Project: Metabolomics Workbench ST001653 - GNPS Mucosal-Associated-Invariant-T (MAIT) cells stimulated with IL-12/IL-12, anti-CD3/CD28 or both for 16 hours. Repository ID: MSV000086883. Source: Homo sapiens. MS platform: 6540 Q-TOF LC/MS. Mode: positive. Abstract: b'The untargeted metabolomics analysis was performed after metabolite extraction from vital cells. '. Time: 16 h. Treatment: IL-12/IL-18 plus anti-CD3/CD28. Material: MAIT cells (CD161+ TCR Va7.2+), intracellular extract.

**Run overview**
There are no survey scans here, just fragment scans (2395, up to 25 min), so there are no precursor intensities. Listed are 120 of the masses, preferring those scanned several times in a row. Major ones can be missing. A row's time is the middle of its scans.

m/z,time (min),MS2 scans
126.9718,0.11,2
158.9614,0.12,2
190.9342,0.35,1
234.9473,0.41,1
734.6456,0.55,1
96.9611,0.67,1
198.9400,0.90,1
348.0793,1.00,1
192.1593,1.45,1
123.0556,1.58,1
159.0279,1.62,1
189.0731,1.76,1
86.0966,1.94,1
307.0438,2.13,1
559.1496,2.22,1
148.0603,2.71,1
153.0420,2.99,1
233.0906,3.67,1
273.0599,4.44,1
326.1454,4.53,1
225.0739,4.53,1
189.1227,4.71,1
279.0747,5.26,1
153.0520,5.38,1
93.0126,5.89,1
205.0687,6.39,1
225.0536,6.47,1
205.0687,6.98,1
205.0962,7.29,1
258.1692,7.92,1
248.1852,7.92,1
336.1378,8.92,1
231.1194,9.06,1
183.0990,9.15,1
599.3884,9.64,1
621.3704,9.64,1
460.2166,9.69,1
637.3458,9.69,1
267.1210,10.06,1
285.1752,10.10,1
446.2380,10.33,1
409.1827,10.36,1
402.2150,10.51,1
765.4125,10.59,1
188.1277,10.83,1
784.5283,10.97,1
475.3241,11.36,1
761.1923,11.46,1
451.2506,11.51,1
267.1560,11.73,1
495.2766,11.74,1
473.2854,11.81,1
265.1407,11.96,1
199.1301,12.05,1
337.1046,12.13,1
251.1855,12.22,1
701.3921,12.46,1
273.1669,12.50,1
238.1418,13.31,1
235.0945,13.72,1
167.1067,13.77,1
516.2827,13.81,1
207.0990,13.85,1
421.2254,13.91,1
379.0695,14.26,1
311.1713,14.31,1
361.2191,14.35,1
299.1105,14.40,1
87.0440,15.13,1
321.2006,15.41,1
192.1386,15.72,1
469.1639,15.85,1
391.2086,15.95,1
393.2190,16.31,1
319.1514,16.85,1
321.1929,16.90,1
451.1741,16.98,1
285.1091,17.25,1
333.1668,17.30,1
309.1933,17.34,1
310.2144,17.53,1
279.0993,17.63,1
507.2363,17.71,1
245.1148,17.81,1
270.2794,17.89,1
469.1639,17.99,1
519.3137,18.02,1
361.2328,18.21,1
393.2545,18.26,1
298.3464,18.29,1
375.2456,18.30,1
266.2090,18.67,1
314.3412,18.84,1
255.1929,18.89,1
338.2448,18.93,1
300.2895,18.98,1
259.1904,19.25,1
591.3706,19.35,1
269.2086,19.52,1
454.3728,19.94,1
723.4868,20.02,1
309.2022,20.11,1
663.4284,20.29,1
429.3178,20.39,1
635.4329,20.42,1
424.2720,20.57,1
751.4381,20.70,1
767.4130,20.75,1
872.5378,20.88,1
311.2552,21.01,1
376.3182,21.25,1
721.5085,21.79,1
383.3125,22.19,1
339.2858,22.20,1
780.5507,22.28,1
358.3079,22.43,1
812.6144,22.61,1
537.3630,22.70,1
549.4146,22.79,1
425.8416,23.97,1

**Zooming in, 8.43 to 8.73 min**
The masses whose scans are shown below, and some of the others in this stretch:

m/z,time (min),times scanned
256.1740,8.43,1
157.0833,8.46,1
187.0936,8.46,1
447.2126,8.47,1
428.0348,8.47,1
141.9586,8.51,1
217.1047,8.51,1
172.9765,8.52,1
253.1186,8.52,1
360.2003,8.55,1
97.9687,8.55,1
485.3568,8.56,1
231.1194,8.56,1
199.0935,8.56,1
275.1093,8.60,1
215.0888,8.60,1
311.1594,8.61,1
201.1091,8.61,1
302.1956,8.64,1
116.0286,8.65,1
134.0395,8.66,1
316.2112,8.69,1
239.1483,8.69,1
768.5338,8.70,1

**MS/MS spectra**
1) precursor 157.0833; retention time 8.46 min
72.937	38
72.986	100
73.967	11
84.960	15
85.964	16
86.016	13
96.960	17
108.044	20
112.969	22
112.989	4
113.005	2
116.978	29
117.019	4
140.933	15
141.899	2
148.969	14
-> Reads as inorganic or metal-containing ion. Confidence 0.80.

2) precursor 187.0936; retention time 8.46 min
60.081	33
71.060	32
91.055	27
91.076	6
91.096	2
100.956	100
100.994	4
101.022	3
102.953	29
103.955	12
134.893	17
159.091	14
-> By mass alone: 91.076 C4H11O2+, 71.060 C3H7N2+.

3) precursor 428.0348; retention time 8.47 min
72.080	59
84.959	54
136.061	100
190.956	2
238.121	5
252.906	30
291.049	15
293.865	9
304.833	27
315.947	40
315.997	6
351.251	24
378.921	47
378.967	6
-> Best ion formula, uncertain: C10H16N5O10P2+.

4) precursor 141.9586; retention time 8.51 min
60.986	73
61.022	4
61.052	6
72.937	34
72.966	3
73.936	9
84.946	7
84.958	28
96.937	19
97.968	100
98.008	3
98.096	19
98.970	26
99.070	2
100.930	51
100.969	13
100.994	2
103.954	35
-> Reads as inorganic or metal-containing ion. Confidence 0.80.

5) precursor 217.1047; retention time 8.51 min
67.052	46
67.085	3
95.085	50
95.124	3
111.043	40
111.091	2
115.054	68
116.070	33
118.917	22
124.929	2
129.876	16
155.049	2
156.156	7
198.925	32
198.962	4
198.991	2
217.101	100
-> By mass alone: 115.054 C9H7+, 95.085 C7H11+.

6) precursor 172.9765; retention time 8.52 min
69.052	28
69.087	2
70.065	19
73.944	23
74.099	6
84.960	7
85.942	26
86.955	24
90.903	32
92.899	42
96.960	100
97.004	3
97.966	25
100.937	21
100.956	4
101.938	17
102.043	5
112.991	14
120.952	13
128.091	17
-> Reads as inorganic or metal-containing ion. Confidence 0.65.

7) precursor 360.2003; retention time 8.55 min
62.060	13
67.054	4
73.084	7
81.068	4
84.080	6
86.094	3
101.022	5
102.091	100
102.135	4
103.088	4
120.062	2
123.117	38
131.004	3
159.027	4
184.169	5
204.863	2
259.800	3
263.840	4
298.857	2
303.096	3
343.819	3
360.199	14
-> Best ion formula, uncertain: C17H30NO7+. A better scan would help confirm this. Confidence 0.75.
Peak assignments: 62.060 C2H8NO+; 84.080 C5H10N+; 102.091 C5H12NO+; 123.117 C9H15+; 184.169 C11H22NO+ (loss of C6H8O6); 360.199 C17H30NO7+ precursor

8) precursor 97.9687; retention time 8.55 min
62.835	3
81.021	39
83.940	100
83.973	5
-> Reads as inorganic or metal-containing ion. A better scan would help confirm this. Confidence 0.74.

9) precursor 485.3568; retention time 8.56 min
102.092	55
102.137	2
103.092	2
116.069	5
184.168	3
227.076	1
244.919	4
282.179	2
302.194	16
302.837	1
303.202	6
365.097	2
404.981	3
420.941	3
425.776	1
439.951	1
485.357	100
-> Best ion formula, uncertain: C26H49N2O6+. A better scan would help confirm this. Confidence 0.74.
Peak assignments: 102.092 C5H12NO+; 485.357 C26H49N2O6+ precursor

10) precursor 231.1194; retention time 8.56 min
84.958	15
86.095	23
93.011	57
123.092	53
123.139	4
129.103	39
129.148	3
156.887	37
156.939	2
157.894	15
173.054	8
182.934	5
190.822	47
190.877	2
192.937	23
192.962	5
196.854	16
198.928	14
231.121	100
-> No confident match or formula.

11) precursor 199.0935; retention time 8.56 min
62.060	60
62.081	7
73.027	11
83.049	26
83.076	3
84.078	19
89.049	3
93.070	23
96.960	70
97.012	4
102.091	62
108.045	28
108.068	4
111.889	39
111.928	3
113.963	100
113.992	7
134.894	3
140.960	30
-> By mass alone: 62.060 C2H8NO+.

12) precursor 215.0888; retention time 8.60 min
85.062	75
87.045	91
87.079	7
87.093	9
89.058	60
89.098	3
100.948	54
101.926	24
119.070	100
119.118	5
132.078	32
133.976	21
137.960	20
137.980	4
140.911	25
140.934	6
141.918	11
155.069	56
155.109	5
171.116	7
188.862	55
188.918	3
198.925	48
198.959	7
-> By mass alone: 119.070 C5H11O3+, 87.045 C4H7O2+.

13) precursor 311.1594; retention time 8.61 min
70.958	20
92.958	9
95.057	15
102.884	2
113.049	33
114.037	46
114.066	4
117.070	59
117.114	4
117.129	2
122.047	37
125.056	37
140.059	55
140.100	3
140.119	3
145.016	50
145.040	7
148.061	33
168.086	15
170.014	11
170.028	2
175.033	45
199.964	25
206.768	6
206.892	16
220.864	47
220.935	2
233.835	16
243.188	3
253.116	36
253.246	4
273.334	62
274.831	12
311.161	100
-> By mass alone: 117.114 C4H13N4+, 117.070 C9H9+.

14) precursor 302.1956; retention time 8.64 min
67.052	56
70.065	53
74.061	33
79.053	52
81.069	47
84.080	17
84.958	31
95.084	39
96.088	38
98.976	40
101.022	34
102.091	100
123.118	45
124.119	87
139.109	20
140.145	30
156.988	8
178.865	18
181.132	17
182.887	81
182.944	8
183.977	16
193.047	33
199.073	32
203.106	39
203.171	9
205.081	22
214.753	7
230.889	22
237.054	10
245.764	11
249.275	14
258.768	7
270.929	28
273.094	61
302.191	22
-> Best ion formula, uncertain: C15H28NO5+. Some main peaks are unassigned, so the spectrum may be mixed.

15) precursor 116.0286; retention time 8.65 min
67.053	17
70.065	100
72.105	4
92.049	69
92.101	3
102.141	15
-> No confident match or formula.

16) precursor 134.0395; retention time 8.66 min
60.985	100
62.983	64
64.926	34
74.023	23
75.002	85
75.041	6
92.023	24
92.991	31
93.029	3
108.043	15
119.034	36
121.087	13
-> Unknown.

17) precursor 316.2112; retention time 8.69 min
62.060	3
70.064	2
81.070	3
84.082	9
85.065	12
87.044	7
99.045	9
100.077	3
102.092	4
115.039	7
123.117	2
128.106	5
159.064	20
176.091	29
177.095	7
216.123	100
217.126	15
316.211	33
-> Tentatively COC(=O)CCC(=O)OCCN1C(C)(C)CC(O)CC1(C)C (C16H29NO5, [M+H]+). Confidence 0.64.
Candidates for C16H29NO5 [M+H]+, with the chance of each: COC(=O)CCC(=O)OCCN1C(C)(C)CC(O)CC1(C)C, p=0.64; C=C(CC(=O)OC)OOCCN1C(C)(C)CC(O)CC1(C)C, p=0.06; COC(=O)CCC(=O)OCCN1C(C)(C)CCC(O)C1(C)C, p=0.03; other, p=0.27
Peak assignments: 85.065 C5H9O+; 87.044 C4H7O2+; 115.039 C5H7O3+; 159.064 C7H11O4+ (loss of C9H19NO); 176.091 C7H14NO4+ (loss of C9H16O); 216.123 C10H18NO4+ (loss of C6H12O); 316.211 C16H30NO5+ precursor

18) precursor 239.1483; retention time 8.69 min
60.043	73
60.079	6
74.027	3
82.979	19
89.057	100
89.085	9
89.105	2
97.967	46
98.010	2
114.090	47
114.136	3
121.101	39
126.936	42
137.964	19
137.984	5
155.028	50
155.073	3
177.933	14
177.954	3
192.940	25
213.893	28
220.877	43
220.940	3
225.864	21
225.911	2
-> Best ion formula, uncertain: C10H23O6+. A better scan would help confirm this. Some main peaks are unassigned, so the spectrum may be mixed.

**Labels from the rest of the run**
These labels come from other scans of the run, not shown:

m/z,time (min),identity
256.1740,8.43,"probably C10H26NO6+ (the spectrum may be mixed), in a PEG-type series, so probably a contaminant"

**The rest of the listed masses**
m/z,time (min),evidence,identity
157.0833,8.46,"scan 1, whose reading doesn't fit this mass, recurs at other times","unknown (perhaps background, or a peak's tail)"
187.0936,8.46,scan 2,unknown
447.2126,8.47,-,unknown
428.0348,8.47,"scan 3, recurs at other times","tentatively C10H16N5O10P2+ (perhaps background, or a peak's tail)"
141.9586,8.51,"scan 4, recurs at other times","probably an inorganic or metal-containing ion (perhaps background, or a peak's tail)"
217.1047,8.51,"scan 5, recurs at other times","unknown (perhaps background, or a peak's tail)"
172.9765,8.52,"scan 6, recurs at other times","probably an inorganic or metal-containing ion (perhaps background, or a peak's tail)"
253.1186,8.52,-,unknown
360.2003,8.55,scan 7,tentatively C17H30NO7+
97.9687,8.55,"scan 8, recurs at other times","probably an inorganic or metal-containing ion (perhaps background, or a peak's tail)"
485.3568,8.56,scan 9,tentatively C26H49N2O6+
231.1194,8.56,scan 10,unknown
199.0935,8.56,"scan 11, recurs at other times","unknown (perhaps background, or a peak's tail)"
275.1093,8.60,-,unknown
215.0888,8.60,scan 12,unknown
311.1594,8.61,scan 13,unknown
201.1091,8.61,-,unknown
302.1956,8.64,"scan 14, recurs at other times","tentatively C15H28NO5+ (the spectrum may be mixed) (perhaps background, or a peak's tail)"
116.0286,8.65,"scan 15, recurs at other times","unknown (perhaps background, or a peak's tail)"
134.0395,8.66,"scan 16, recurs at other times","unknown (perhaps background, or a peak's tail)"
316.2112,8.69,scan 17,"tentatively COC(=O)CCC(=O)OCCN1C(C)(C)CC(O)CC1(C)C, C16H29NO5 [M+H]+, usually a lab contaminant"
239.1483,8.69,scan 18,tentatively C10H23O6+ (the spectrum may be mixed)
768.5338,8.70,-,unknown